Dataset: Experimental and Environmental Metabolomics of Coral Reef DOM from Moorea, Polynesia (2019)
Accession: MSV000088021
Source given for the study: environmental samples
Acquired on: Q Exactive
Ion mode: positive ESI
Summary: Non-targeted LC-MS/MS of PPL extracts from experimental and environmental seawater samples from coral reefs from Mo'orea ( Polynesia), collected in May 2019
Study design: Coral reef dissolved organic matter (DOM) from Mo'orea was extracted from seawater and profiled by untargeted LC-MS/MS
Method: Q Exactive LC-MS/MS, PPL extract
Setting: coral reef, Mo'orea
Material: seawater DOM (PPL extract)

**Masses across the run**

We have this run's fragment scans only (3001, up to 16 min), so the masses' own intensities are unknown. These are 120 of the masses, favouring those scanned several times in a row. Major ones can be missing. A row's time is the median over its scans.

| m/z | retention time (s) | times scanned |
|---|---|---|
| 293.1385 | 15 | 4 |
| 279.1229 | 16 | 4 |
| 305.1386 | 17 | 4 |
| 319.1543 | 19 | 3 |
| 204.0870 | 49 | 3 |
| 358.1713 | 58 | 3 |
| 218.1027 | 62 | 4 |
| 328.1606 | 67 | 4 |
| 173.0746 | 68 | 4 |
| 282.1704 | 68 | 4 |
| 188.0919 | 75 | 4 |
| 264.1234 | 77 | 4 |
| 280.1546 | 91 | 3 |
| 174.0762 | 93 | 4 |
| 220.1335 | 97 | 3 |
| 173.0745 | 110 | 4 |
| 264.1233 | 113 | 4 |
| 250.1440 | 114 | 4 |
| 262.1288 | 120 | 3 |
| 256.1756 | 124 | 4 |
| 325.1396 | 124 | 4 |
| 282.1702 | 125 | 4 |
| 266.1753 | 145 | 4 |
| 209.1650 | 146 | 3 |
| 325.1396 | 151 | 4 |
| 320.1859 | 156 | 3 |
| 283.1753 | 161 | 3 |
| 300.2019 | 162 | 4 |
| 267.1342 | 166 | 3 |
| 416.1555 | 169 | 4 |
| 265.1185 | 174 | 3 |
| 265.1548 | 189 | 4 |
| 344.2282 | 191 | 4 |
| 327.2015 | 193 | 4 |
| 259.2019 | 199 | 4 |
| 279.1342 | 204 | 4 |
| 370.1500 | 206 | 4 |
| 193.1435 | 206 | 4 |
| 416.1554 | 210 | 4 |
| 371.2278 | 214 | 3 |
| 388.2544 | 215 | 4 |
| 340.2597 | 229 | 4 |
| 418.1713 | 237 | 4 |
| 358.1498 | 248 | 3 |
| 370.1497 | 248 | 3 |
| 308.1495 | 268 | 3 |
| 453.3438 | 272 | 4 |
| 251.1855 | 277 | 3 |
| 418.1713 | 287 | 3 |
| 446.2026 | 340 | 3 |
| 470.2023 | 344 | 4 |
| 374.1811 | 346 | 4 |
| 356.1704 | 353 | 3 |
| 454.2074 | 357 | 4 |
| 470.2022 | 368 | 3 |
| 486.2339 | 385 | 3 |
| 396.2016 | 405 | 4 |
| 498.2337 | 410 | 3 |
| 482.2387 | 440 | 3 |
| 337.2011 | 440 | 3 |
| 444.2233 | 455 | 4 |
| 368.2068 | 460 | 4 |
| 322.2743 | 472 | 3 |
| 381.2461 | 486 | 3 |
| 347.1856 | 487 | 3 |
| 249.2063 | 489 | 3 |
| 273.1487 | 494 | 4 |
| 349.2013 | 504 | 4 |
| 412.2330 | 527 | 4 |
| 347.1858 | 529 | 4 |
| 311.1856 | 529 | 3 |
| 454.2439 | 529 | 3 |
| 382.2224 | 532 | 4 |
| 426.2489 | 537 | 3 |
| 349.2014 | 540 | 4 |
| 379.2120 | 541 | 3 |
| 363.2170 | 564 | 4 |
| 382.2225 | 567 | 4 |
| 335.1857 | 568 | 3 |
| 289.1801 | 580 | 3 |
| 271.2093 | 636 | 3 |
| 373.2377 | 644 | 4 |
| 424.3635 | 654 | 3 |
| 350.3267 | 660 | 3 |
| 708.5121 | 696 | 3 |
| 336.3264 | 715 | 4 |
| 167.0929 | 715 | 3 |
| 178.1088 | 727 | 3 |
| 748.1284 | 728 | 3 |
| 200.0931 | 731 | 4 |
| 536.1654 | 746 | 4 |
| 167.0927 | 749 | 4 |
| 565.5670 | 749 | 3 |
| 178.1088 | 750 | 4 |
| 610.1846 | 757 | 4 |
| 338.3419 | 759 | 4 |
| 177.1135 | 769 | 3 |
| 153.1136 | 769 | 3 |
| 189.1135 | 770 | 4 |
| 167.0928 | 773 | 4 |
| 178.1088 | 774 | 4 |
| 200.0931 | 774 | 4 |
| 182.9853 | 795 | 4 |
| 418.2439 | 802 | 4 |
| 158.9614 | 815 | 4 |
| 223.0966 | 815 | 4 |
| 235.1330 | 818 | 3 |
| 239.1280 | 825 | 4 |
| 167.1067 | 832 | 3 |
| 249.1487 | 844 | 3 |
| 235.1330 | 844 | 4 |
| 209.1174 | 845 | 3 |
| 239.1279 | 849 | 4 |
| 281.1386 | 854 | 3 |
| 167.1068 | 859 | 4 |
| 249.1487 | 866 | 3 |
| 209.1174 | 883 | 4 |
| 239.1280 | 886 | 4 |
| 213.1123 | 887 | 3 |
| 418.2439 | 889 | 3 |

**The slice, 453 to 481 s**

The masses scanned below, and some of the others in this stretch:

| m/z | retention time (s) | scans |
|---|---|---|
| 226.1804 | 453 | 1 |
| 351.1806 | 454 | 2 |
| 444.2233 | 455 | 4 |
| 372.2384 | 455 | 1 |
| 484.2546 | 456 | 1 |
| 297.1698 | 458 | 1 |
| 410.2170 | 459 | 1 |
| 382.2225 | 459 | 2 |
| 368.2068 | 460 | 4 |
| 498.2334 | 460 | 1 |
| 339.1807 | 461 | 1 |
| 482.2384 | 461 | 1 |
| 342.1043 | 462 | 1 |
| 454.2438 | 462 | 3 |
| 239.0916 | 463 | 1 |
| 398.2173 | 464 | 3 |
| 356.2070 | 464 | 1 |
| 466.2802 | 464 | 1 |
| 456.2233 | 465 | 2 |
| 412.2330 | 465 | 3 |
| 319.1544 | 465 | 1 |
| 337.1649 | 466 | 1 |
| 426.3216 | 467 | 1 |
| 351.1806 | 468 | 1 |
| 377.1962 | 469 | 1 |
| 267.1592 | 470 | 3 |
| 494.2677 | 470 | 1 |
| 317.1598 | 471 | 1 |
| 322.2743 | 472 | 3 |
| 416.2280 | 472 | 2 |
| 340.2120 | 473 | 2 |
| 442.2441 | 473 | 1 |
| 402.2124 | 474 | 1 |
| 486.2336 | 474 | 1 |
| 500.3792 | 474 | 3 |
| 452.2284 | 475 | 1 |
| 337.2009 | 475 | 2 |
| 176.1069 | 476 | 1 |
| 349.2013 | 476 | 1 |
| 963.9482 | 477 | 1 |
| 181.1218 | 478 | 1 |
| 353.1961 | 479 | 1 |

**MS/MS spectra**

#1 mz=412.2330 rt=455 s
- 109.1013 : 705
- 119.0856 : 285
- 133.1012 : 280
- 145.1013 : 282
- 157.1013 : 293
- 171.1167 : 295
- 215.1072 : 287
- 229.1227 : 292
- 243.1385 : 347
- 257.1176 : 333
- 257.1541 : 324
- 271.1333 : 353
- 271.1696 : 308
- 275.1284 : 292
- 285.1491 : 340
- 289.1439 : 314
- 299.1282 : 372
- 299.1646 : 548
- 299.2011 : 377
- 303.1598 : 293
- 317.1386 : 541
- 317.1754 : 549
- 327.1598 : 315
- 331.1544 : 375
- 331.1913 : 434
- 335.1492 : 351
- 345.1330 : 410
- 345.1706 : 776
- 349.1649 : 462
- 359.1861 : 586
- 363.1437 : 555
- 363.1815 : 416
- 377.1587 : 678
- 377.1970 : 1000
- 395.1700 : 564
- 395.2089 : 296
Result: Ion C21H34NO7+, likely [M+NH4]+ of C21H30O7; structure open. (p = 0.96).
Peak assignments: 377.1970 = C21H29O6+; 363.1815 = C20H27O6+; 359.1861 = C21H27O5+; 349.1649 = C19H25O6+; 345.1706 = C20H25O5+; 335.1492 = C18H23O6+; 331.1913 = C20H27O4+; 331.1544 = C19H23O5+; 327.1598 = C20H23O4+; 317.1754 = C19H25O4+; 317.1386 = C18H21O5+; 303.1598 = C18H23O4+; 299.2011 = C20H27O2+; 299.1646 = C19H23O3+; 299.1282 = C18H19O4+; 285.1491 = C18H21O3+; 271.1696 = C18H23O2+; 215.1072 = C14H15O2+; 171.1167 = C13H15+; 157.1013 = C12H13+; 119.0856 = C9H11+; 109.1013 = C8H13+

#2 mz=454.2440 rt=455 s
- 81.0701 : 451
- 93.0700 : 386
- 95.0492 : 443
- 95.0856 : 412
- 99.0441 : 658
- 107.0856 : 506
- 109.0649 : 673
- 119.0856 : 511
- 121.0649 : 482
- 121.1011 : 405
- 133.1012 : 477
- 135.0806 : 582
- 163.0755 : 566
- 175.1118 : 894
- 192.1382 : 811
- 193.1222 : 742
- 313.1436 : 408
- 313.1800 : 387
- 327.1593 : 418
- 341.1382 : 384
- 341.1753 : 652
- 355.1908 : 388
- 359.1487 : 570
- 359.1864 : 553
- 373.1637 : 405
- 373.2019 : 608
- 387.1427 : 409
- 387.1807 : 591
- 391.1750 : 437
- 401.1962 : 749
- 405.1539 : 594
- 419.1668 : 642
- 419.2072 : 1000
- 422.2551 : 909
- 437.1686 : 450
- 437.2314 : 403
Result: Composition C23H36NO8+; not identified further. (p = 1.00).
Peak assignments: 419.2072 = C23H31O7+; 401.1962 = C23H29O6+; 391.1750 = C21H27O7+; 387.1807 = C22H27O6+; 373.2019 = C22H29O5+; 373.1637 = C21H25O6+; 359.1864 = C21H27O5+; 359.1487 = C20H23O6+; 355.1908 = C22H27O4+; 341.1753 = C21H25O4+; 341.1382 = C20H21O5+; 327.1593 = C20H23O4+; 313.1800 = C20H25O3+; 193.1222 = C12H17O2+; 192.1382 = C12H18NO+; 175.1118 = C12H15O+; 163.0755 = C10H11O2+; 135.0806 = C9H11O+; 121.1011 = C9H13+; 121.0649 = C8H9O+; 119.0856 = C9H11+; 109.0649 = C7H9O+; 107.0856 = C8H11+; 99.0441 = C5H7O2+; 95.0856 = C7H11+; 95.0492 = C6H7O+; 93.0700 = C7H9+; 81.0701 = C6H9+

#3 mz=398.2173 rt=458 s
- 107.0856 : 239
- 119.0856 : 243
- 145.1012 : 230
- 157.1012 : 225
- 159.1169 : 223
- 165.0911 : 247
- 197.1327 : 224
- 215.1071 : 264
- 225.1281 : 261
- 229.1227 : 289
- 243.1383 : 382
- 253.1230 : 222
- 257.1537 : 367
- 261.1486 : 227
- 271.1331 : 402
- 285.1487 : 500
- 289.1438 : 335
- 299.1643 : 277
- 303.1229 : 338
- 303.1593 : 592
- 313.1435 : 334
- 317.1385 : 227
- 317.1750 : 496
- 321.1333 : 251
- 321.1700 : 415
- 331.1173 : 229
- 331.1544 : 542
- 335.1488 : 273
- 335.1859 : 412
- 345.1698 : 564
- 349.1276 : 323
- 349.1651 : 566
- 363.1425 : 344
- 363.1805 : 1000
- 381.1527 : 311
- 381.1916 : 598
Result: Ion C20H32NO7+, likely [M+NH4]+ of C20H28O7; structure open. (p = 0.96).
Peak assignments: 381.1916 = C20H29O7+; 363.1805 = C20H27O6+; 349.1651 = C19H25O6+; 345.1698 = C20H25O5+; 335.1859 = C19H27O5+; 335.1488 = C18H23O6+; 331.1544 = C19H23O5+; 321.1700 = C18H25O5+; 321.1333 = C17H21O6+; 317.1750 = C19H25O4+; 317.1385 = C18H21O5+; 313.1435 = C19H21O4+; 303.1593 = C18H23O4+; 303.1229 = C17H19O5+; 299.1643 = C19H23O3+; 289.1438 = C17H21O4+; 285.1487 = C18H21O3+; 271.1331 = C17H19O3+; 261.1486 = C16H21O3+; 257.1537 = C17H21O2+; 253.1230 = C17H17O2+; 215.1071 = C14H15O2+; 197.1327 = C15H17+; 165.0911 = C10H13O2+; 159.1169 = C12H15+; 157.1012 = C12H13+; 119.0856 = C9H11+; 107.0856 = C8H11+

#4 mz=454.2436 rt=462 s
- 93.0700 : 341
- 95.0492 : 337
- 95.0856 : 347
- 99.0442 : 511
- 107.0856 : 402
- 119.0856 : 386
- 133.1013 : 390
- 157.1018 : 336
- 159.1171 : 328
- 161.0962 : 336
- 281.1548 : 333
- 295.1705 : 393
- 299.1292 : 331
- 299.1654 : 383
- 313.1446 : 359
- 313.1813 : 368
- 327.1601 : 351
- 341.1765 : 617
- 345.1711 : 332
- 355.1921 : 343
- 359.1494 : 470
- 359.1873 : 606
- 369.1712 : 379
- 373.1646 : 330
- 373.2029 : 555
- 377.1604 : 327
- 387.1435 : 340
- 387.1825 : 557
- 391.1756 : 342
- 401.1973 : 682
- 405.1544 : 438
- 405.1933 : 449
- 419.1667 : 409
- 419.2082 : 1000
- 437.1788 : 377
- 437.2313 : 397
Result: Ion C23H36NO8+, likely [M+NH4]+ of C23H32O8; structure open. (p = 0.96). Likely class: Prenol lipids.
Peak assignments: 419.2082 = C23H31O7+; 401.1973 = C23H29O6+; 391.1756 = C21H27O7+; 377.1604 = C20H25O7+; 373.1646 = C21H25O6+; 369.1712 = C22H25O5+; 359.1494 = C20H23O6+; 345.1711 = C20H25O5+; 327.1601 = C20H23O4+; 295.1705 = C20H23O2+; 161.0962 = C11H13O+; 159.1171 = C12H15+; 157.1018 = C12H13+; 119.0856 = C9H11+; 107.0856 = C8H11+; 99.0442 = C5H7O2+; 95.0856 = C7H11+; 95.0492 = C6H7O+; 93.0700 = C7H9+

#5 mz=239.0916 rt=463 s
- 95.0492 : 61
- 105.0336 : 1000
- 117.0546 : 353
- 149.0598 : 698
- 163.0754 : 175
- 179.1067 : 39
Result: Ion C12H15O5+, likely [M+H]+ of C12H14O5; structure open. (p = 0.99). Likely class: Benzene and substituted derivatives.
Peak assignments: 163.0754 = C10H11O2+; 149.0598 = C9H9O2+; 117.0546 = C5H9O3+; 105.0336 = C7H5O+; 95.0492 = C6H7O+

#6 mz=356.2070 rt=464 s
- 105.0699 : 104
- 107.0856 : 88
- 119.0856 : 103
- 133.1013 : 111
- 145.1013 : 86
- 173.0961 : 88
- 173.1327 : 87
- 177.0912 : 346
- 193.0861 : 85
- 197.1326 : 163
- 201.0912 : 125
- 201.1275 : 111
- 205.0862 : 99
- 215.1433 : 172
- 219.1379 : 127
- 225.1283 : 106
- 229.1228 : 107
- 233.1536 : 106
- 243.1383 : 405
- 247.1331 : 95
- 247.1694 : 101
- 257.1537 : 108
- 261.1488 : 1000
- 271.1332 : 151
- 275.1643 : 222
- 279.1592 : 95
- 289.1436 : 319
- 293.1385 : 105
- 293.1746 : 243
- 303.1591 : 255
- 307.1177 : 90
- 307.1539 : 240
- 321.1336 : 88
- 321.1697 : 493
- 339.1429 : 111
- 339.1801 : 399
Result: Ion C18H30NO6+, likely [M+NH4]+ of C18H26O6; structure open. (p = 0.97).
Peak assignments: 339.1801 = C18H27O6+; 321.1697 = C18H25O5+; 307.1539 = C17H23O5+; 303.1591 = C18H23O4+; 293.1746 = C17H25O4+; 293.1385 = C16H21O5+; 289.1436 = C17H21O4+; 279.1592 = C16H23O4+; 275.1643 = C17H23O3+; 271.1332 = C17H19O3+; 261.1488 = C16H21O3+; 257.1537 = C17H21O2+; 247.1694 = C16H23O2+; 247.1331 = C15H19O3+; 243.1383 = C16H19O2+; 233.1536 = C15H21O2+; 229.1228 = C15H17O2+; 225.1283 = C16H17O+; 219.1379 = C14H19O2+; 215.1433 = C15H19O+; 197.1326 = C15H17+; 193.0861 = C11H13O3+; 177.0912 = C11H13O2+; 173.1327 = C13H17+; 173.0961 = C12H13O+; 119.0856 = C9H11+; 107.0856 = C8H11+; 105.0699 = C8H9+

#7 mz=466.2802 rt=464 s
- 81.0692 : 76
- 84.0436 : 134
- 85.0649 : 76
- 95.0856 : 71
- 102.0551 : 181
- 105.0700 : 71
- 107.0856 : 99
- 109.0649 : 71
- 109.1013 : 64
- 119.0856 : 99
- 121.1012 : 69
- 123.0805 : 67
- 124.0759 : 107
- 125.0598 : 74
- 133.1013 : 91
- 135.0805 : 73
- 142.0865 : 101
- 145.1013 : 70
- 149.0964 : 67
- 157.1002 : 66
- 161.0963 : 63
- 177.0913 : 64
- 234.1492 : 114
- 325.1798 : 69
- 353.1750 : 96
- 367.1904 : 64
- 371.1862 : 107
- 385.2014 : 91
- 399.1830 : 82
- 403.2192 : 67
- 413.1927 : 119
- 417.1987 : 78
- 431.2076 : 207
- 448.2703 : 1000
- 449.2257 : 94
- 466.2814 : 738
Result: Composition C25H40NO7+; not identified further. (p = 1.00).
Peak assignments: 466.2814 = C25H40NO7+ precursor; 448.2703 = C25H38NO6+; 385.2014 = C23H29O5+; 371.1862 = C22H27O5+; 367.1904 = C23H27O4+; 353.1750 = C22H25O4+; 234.1492 = C14H20NO2+; 177.0913 = C11H13O2+; 161.0963 = C11H13O+; 149.0964 = C10H13O+; 142.0865 = C7H12NO2+; 135.0805 = C9H11O+; 125.0598 = C7H9O2+; 124.0759 = C7H10NO+; 123.0805 = C8H11O+; 121.1012 = C9H13+; 119.0856 = C9H11+; 109.1013 = C8H13+; 109.0649 = C7H9O+; 107.0856 = C8H11+; 105.0700 = C8H9+; 102.0551 = C4H8NO2+; 95.0856 = C7H11+; 85.0649 = C5H9O+; 84.0436 = C4H6NO+; 81.0692 = C6H9+

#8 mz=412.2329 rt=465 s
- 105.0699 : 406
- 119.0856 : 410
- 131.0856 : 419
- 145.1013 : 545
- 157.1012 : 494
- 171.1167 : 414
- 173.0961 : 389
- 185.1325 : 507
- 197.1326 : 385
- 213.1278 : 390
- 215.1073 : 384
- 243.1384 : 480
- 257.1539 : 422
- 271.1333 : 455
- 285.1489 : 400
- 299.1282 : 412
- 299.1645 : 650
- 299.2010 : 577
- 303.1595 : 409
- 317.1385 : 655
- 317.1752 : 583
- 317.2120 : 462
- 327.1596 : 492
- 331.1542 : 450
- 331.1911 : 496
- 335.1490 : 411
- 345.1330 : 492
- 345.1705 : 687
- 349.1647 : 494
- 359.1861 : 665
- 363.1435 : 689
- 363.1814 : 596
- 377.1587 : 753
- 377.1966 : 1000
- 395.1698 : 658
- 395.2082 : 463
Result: Ion C21H34NO7+, likely [M+NH4]+ of C21H30O7; structure open. (p = 0.93).
Peak assignments: 395.2082 = C21H31O7+; 377.1966 = C21H29O6+; 363.1814 = C20H27O6+; 359.1861 = C21H27O5+; 349.1647 = C19H25O6+; 345.1705 = C20H25O5+; 335.1490 = C18H23O6+; 331.1911 = C20H27O4+; 331.1542 = C19H23O5+; 327.1596 = C20H23O4+; 317.2120 = C20H29O3+; 317.1752 = C19H25O4+; 317.1385 = C18H21O5+; 303.1595 = C18H23O4+; 299.2010 = C20H27O2+; 299.1645 = C19H23O3+; 299.1282 = C18H19O4+; 285.1489 = C18H21O3+; 215.1073 = C14H15O2+; 213.1278 = C15H17O+; 197.1326 = C15H17+; 185.1325 = C14H17+; 173.0961 = C12H13O+; 171.1167 = C13H15+; 157.1012 = C12H13+; 131.0856 = C10H11+; 119.0856 = C9H11+; 105.0699 = C8H9+

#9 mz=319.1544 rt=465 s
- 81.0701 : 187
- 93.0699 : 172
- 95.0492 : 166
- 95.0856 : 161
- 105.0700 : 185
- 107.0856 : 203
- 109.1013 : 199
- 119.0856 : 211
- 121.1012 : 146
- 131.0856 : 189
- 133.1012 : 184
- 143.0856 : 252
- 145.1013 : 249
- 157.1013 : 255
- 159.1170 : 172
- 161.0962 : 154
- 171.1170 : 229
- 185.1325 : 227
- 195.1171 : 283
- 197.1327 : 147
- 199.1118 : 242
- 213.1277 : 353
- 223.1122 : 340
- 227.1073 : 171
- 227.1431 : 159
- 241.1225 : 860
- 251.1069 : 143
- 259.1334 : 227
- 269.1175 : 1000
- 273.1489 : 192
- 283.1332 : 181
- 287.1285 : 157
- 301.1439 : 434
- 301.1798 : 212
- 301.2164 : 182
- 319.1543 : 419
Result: Composition C18H23O5+; not identified further. (p = 1.00).
Peak assignments: 319.1543 = C18H23O5+ precursor; 301.1439 = C18H21O4+; 287.1285 = C17H19O4+; 283.1332 = C18H19O3+; 273.1489 = C17H21O3+; 269.1175 = C17H17O3+; 259.1334 = C16H19O3+; 251.1069 = C17H15O2+; 241.1225 = C16H17O2+; 227.1431 = C16H19O+; 227.1073 = C15H15O2+; 223.1122 = C16H15O+; 213.1277 = C15H17O+; 199.1118 = C14H15O+; 197.1327 = C15H17+; 195.1171 = C15H15+; 185.1325 = C14H17+; 171.1170 = C13H15+; 161.0962 = C11H13O+; 159.1170 = C12H15+; 157.1013 = C12H13+; 143.0856 = C11H11+; 131.0856 = C10H11+; 121.1012 = C9H13+; 119.0856 = C9H11+; 109.1013 = C8H13+; 107.0856 = C8H11+; 105.0700 = C8H9+; 95.0856 = C7H11+; 95.0492 = C6H7O+; 93.0699 = C7H9+; 81.0701 = C6H9+

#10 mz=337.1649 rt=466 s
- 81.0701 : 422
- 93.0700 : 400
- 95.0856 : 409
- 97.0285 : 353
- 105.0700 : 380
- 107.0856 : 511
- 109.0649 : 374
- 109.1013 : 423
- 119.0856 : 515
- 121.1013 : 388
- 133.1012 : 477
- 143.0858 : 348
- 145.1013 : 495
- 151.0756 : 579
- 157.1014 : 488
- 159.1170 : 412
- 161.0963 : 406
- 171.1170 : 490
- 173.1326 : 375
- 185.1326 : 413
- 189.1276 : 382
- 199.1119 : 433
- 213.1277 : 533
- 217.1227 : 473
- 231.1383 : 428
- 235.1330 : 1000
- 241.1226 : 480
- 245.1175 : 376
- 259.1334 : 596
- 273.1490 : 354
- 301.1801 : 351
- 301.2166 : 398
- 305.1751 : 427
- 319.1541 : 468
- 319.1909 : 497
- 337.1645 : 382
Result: Composition C18H25O6+; not identified further. (p = 1.00).
Peak assignments: 337.1645 = C18H25O6+ precursor; 319.1541 = C18H23O5+; 273.1490 = C17H21O3+; 259.1334 = C16H19O3+; 245.1175 = C15H17O3+; 241.1226 = C16H17O2+; 235.1330 = C14H19O3+; 231.1383 = C15H19O2+; 217.1227 = C14H17O2+; 213.1277 = C15H17O+; 199.1119 = C14H15O+; 189.1276 = C13H17O+; 185.1326 = C14H17+; 173.1326 = C13H17+; 171.1170 = C13H15+; 161.0963 = C11H13O+; 159.1170 = C12H15+; 157.1014 = C12H13+; 151.0756 = C9H11O2+; 143.0858 = C11H11+; 121.1013 = C9H13+; 119.0856 = C9H11+; 109.1013 = C8H13+; 109.0649 = C7H9O+; 107.0856 = C8H11+; 105.0700 = C8H9+; 97.0285 = C5H5O2+; 95.0856 = C7H11+; 93.0700 = C7H9+; 81.0701 = C6H9+

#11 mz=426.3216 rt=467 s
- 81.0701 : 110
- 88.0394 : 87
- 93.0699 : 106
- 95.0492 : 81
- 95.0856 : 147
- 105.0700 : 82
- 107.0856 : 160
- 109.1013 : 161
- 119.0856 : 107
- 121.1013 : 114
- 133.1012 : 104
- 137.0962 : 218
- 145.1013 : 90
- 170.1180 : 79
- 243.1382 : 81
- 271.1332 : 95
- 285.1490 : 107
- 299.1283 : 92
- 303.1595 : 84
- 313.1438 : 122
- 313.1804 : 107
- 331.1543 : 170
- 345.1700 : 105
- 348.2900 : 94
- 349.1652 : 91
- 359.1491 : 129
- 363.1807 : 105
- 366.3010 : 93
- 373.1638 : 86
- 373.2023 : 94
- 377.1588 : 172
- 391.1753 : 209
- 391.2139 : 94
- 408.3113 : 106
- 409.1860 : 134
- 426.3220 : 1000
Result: Composition C24H44NO5+; not identified further. (p = 1.00).
Peak assignments: 426.3220 = C24H44NO5+ precursor; 408.3113 = C24H42NO4+; 366.3010 = C22H40NO3+; 348.2900 = C22H38NO2+; 170.1180 = C9H16NO2+; 137.0962 = C9H13O+; 121.1013 = C9H13+; 119.0856 = C9H11+; 109.1013 = C8H13+; 107.0856 = C8H11+; 105.0700 = C8H9+; 95.0856 = C7H11+; 95.0492 = C6H7O+; 93.0699 = C7H9+; 88.0394 = C3H6NO2+; 81.0701 = C6H9+

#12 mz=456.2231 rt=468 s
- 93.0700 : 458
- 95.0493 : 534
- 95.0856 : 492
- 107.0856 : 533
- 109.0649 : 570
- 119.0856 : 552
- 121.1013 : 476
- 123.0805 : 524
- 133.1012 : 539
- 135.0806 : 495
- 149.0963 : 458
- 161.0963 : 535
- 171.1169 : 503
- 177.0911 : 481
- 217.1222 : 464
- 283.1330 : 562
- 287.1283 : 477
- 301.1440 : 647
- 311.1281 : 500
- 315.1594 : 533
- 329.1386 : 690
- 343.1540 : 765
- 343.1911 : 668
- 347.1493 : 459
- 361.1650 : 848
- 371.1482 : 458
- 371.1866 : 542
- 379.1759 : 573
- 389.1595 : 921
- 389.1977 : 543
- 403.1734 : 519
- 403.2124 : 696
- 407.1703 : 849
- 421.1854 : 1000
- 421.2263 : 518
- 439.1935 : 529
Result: Ion C22H34NO9+, likely [M+NH4]+ of C22H30O9; structure open. (p = 0.98).
Peak assignments: 421.1854 = C22H29O8+; 407.1703 = C21H27O8+; 389.1595 = C21H25O7+; 379.1759 = C20H27O7+; 371.1482 = C21H23O6+; 361.1650 = C20H25O6+; 347.1493 = C19H23O6+; 343.1911 = C21H27O4+; 343.1540 = C20H23O5+; 329.1386 = C19H21O5+; 315.1594 = C19H23O4+; 311.1281 = C19H19O4+; 217.1222 = C14H17O2+; 177.0911 = C11H13O2+; 171.1169 = C13H15+; 161.0963 = C11H13O+; 149.0963 = C10H13O+; 135.0806 = C9H11O+; 123.0805 = C8H11O+; 121.1013 = C9H13+; 119.0856 = C9H11+; 109.0649 = C7H9O+; 107.0856 = C8H11+; 95.0856 = C7H11+; 95.0493 = C6H7O+; 93.0700 = C7H9+

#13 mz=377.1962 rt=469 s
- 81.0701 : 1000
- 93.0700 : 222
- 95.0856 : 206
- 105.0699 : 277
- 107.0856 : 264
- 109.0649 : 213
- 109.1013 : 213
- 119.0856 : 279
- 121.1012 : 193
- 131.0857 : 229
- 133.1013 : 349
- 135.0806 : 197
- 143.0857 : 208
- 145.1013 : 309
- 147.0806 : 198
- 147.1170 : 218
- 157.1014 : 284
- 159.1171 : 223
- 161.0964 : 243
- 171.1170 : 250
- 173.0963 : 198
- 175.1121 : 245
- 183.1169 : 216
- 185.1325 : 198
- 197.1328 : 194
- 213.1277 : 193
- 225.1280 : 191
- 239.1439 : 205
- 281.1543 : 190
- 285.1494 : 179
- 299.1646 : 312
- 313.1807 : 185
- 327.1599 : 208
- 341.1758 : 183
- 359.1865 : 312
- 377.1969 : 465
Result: This mass peaks at the same time as that of scan 1, and the two masses fit one molecule, C21H30O7, as [M+NH4]+ there and [M+H-H2O]+ here. The ion is then C21H29O6+.
Peak assignments: 377.1969 = C21H29O6+ precursor; 359.1865 = C21H27O5+; 341.1758 = C21H25O4+; 327.1599 = C20H23O4+; 313.1807 = C20H25O3+; 299.1646 = C19H23O3+; 285.1494 = C18H21O3+; 281.1543 = C19H21O2+; 239.1439 = C17H19O+; 225.1280 = C16H17O+; 213.1277 = C15H17O+; 197.1328 = C15H17+; 185.1325 = C14H17+; 183.1169 = C14H15+; 175.1121 = C12H15O+; 173.0963 = C12H13O+; 171.1170 = C13H15+; 161.0964 = C11H13O+; 159.1171 = C12H15+; 157.1014 = C12H13+; 147.1170 = C11H15+; 147.0806 = C10H11O+; 143.0857 = C11H11+; 135.0806 = C9H11O+; 131.0857 = C10H11+; 121.1012 = C9H13+; 119.0856 = C9H11+; 109.1013 = C8H13+; 109.0649 = C7H9O+; 107.0856 = C8H11+; 105.0699 = C8H9+; 95.0856 = C7H11+; 93.0700 = C7H9+; 81.0701 = C6H9+

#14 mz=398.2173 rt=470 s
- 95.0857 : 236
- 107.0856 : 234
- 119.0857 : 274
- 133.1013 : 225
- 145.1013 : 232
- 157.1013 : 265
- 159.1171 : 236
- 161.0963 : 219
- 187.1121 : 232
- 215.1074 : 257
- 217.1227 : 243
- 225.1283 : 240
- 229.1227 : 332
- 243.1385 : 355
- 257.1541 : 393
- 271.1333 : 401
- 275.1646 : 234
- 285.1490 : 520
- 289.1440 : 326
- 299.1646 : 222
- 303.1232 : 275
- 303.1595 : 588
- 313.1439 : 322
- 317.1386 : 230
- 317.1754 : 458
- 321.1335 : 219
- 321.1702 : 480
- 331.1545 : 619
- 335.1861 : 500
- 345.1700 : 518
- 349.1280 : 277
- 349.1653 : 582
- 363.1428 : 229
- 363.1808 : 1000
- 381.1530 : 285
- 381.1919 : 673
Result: Ion C20H32NO7+, likely [M+NH4]+ of C20H28O7; structure open. (p = 0.95).
Peak assignments: 381.1919 = C20H29O7+; 363.1808 = C20H27O6+; 349.1653 = C19H25O6+; 345.1700 = C20H25O5+; 335.1861 = C19H27O5+; 331.1545 = C19H23O5+; 321.1702 = C18H25O5+; 321.1335 = C17H21O6+; 317.1754 = C19H25O4+; 317.1386 = C18H21O5+; 313.1439 = C19H21O4+; 303.1595 = C18H23O4+; 303.1232 = C17H19O5+; 299.1646 = C19H23O3+; 289.1440 = C17H21O4+; 285.1490 = C18H21O3+; 275.1646 = C17H23O3+; 271.1333 = C17H19O3+; 257.1541 = C17H21O2+; 217.1227 = C14H17O2+; 215.1074 = C14H15O2+; 187.1121 = C13H15O+; 161.0963 = C11H13O+; 159.1171 = C12H15+; 157.1013 = C12H13+; 119.0857 = C9H11+; 107.0856 = C8H11+; 95.0857 = C7H11+

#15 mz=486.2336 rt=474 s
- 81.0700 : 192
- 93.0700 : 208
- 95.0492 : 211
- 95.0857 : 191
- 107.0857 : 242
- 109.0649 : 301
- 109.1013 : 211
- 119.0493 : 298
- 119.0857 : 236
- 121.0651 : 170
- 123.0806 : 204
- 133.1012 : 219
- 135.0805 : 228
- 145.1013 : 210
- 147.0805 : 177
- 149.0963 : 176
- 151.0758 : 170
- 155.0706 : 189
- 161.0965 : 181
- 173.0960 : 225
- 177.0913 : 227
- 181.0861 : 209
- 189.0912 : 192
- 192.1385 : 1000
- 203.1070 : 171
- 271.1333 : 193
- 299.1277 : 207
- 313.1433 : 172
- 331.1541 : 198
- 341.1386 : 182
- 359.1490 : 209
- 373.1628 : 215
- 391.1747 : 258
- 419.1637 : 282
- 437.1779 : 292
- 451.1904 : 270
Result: Composition C23H36NO10+; not identified further. (p = 1.00).
Peak assignments: 391.1747 = C21H27O7+; 359.1490 = C20H23O6+; 341.1386 = C20H21O5+; 203.1070 = C13H15O2+; 192.1385 = C12H18NO+; 189.0912 = C12H13O2+; 181.0861 = C10H13O3+; 177.0913 = C11H13O2+; 173.0960 = C12H13O+; 161.0965 = C11H13O+; 155.0706 = C8H11O3+; 151.0758 = C9H11O2+; 149.0963 = C10H13O+; 147.0805 = C10H11O+; 135.0805 = C9H11O+; 123.0806 = C8H11O+; 121.0651 = C8H9O+; 119.0857 = C9H11+; 119.0493 = C8H7O+; 109.1013 = C8H13+; 109.0649 = C7H9O+; 107.0857 = C8H11+; 95.0857 = C7H11+; 95.0492 = C6H7O+; 93.0700 = C7H9+; 81.0700 = C6H9+

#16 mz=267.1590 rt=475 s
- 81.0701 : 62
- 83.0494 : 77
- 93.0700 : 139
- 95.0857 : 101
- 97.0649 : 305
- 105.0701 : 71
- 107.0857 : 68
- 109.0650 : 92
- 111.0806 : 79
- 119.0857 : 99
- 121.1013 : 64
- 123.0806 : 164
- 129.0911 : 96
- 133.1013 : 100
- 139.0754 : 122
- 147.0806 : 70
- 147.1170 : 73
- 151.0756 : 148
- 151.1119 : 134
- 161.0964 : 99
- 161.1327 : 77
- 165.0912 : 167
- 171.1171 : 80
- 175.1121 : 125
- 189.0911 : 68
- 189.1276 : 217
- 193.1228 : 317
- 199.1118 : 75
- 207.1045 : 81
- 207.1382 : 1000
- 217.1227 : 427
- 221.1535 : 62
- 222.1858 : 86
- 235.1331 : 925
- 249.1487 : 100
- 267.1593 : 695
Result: Composition C15H23O4+; not identified further. (p = 1.00).
Peak assignments: 267.1593 = C15H23O4+ precursor; 249.1487 = C15H21O3+; 235.1331 = C14H19O3+; 221.1535 = C14H21O2+; 217.1227 = C14H17O2+; 207.1382 = C13H19O2+; 199.1118 = C14H15O+; 193.1228 = C12H17O2+; 189.1276 = C13H17O+; 189.0911 = C12H13O2+; 175.1121 = C12H15O+; 171.1171 = C13H15+; 165.0912 = C10H13O2+; 161.1327 = C12H17+; 161.0964 = C11H13O+; 151.1119 = C10H15O+; 151.0756 = C9H11O2+; 147.1170 = C11H15+; 147.0806 = C10H11O+; 139.0754 = C8H11O2+; 129.0911 = C7H13O2+; 123.0806 = C8H11O+; 121.1013 = C9H13+; 119.0857 = C9H11+; 111.0806 = C7H11O+; 109.0650 = C7H9O+; 107.0857 = C8H11+; 105.0701 = C8H9+; 97.0649 = C6H9O+; 95.0857 = C7H11+; 93.0700 = C7H9+; 83.0494 = C5H7O+; 81.0701 = C6H9+

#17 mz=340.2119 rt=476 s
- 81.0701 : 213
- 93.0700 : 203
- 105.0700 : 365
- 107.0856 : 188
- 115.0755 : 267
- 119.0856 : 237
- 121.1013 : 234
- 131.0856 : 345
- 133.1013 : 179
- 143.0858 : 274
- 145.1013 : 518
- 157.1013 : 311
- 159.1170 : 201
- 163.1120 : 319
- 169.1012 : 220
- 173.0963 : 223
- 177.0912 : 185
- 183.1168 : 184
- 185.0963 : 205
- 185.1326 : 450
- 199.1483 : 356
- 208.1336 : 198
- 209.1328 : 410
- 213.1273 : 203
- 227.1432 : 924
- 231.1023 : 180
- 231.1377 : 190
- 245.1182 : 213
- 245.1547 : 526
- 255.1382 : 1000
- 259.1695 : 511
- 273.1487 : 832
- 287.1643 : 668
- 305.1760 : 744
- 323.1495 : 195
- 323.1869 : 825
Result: Ion C18H30NO5+, likely [M+NH4]+ of C18H26O5; structure open. (p = 0.97).
Peak assignments: 305.1760 = C18H25O4+; 287.1643 = C18H23O3+; 273.1487 = C17H21O3+; 259.1695 = C17H23O2+; 255.1382 = C17H19O2+; 245.1547 = C16H21O2+; 245.1182 = C15H17O3+; 231.1377 = C15H19O2+; 227.1432 = C16H19O+; 213.1273 = C15H17O+; 209.1328 = C16H17+; 208.1336 = C12H18NO2+; 199.1483 = C15H19+; 185.1326 = C14H17+; 185.0963 = C13H13O+; 183.1168 = C14H15+; 177.0912 = C11H13O2+; 173.0963 = C12H13O+; 169.1012 = C13H13+; 163.1120 = C11H15O+; 159.1170 = C12H15+; 157.1013 = C12H13+; 143.0858 = C11H11+; 131.0856 = C10H11+; 121.1013 = C9H13+; 119.0856 = C9H11+; 115.0755 = C6H11O2+; 107.0856 = C8H11+; 105.0700 = C8H9+; 93.0700 = C7H9+; 81.0701 = C6H9+

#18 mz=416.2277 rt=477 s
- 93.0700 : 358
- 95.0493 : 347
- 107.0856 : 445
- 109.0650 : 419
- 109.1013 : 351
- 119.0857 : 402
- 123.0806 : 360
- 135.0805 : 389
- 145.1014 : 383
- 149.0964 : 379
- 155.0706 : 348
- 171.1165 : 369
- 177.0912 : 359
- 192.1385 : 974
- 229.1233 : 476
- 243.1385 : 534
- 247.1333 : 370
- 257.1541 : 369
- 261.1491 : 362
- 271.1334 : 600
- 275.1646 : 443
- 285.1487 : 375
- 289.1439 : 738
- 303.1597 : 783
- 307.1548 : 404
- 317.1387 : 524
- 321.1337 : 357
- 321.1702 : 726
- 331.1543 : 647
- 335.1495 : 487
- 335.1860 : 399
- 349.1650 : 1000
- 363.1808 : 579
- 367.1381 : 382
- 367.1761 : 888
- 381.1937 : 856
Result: Composition C20H34NO8+; not identified further. (p = 0.99).
Peak assignments: 367.1761 = C19H27O7+; 363.1808 = C20H27O6+; 349.1650 = C19H25O6+; 335.1860 = C19H27O5+; 335.1495 = C18H23O6+; 331.1543 = C19H23O5+; 321.1702 = C18H25O5+; 321.1337 = C17H21O6+; 317.1387 = C18H21O5+; 307.1548 = C17H23O5+; 303.1597 = C18H23O4+; 289.1439 = C17H21O4+; 285.1487 = C18H21O3+; 275.1646 = C17H23O3+; 271.1334 = C17H19O3+; 257.1541 = C17H21O2+; 192.1385 = C12H18NO+; 177.0912 = C11H13O2+; 171.1165 = C13H15+; 155.0706 = C8H11O3+; 149.0964 = C10H13O+; 135.0805 = C9H11O+; 123.0806 = C8H11O+; 119.0857 = C9H11+; 109.1013 = C8H13+; 109.0650 = C7H9O+; 107.0856 = C8H11+; 95.0493 = C6H7O+; 93.0700 = C7H9+

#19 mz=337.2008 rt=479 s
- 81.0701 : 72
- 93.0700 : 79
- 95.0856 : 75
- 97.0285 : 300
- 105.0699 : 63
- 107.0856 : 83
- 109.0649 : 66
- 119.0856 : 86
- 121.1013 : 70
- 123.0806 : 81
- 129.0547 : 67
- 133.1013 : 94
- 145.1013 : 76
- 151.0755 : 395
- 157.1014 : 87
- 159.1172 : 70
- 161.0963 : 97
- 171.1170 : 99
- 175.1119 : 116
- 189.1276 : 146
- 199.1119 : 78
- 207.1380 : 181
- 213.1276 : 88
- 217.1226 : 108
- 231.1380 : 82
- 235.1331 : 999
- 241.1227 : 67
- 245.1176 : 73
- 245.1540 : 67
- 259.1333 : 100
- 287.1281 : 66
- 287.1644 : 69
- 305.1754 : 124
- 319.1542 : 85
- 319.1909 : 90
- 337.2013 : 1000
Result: Composition C19H29O5+; not identified further. (p = 1.00).
Peak assignments: 337.2013 = C19H29O5+ precursor; 319.1909 = C19H27O4+; 305.1754 = C18H25O4+; 287.1644 = C18H23O3+; 259.1333 = C16H19O3+; 245.1540 = C16H21O2+; 241.1227 = C16H17O2+; 235.1331 = C14H19O3+; 231.1380 = C15H19O2+; 217.1226 = C14H17O2+; 207.1380 = C13H19O2+; 189.1276 = C13H17O+; 175.1119 = C12H15O+; 171.1170 = C13H15+; 161.0963 = C11H13O+; 159.1172 = C12H15+; 157.1014 = C12H13+; 151.0755 = C9H11O2+; 129.0547 = C6H9O3+; 123.0806 = C8H11O+; 121.1013 = C9H13+; 119.0856 = C9H11+; 109.0649 = C7H9O+; 107.0856 = C8H11+; 105.0699 = C8H9+; 97.0285 = C5H5O2+; 95.0856 = C7H11+; 93.0700 = C7H9+; 81.0701 = C6H9+

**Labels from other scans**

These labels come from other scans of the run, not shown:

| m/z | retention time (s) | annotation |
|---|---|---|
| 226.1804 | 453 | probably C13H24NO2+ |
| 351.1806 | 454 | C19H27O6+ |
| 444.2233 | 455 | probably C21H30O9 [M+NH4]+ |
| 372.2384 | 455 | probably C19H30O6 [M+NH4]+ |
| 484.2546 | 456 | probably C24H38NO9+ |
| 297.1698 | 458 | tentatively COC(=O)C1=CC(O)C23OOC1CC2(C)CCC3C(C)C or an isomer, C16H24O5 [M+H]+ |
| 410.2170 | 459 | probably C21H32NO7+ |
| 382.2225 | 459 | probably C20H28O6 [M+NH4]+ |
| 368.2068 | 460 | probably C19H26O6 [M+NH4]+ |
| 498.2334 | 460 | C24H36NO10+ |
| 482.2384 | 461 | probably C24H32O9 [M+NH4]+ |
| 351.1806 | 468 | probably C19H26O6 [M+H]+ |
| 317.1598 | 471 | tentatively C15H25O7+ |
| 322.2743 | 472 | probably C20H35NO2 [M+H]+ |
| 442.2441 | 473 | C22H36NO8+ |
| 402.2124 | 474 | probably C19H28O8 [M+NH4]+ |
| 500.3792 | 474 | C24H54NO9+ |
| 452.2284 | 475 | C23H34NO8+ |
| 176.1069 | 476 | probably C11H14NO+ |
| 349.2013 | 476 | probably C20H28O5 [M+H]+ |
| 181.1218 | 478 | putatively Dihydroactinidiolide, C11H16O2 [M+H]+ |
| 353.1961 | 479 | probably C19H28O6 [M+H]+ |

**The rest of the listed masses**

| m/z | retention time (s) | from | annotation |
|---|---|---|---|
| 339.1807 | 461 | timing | probably [M+H]+ of the molecule that gives 356.2070 (C18H26O6) |
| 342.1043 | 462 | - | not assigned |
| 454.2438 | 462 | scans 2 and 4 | probably C23H32O8 [M+NH4]+ |
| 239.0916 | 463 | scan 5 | probably C12H14O5 [M+H]+ |
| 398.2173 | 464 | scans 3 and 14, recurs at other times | probably C20H28O7 [M+NH4]+ (perhaps background, or a peak's tail) |
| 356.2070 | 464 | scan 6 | probably C18H26O6 [M+NH4]+ |
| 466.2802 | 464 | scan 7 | C25H40NO7+ |
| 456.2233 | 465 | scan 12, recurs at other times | probably C22H30O9 [M+NH4]+ (perhaps background, or a peak's tail) |
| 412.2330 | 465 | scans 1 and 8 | probably C21H30O7 [M+NH4]+ |
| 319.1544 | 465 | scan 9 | C18H23O5+ |
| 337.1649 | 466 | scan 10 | C18H25O6+ |
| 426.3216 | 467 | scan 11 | C24H44NO5+ |
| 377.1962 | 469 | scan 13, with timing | probably [M+H-H2O]+ of the molecule that gives 412.2330 (C21H30O7) |
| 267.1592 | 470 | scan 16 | C15H23O4+ |
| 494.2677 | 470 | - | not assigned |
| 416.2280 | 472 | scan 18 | C20H34NO8+ |
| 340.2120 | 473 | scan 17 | probably C18H26O5 [M+NH4]+ |
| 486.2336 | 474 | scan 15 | C23H36NO10+ |
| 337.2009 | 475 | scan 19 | C19H29O5+ |
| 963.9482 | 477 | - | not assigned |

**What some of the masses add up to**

- At 464 s, 2 masses probably come from one molecule, C18H26O6: 356.2070 [M+NH4]+ and 339.1807 [M+H]+.
- At 465 s, 2 masses probably come from one molecule, C21H30O7: 412.2330 [M+NH4]+ and 377.1962 [M+H-H2O]+.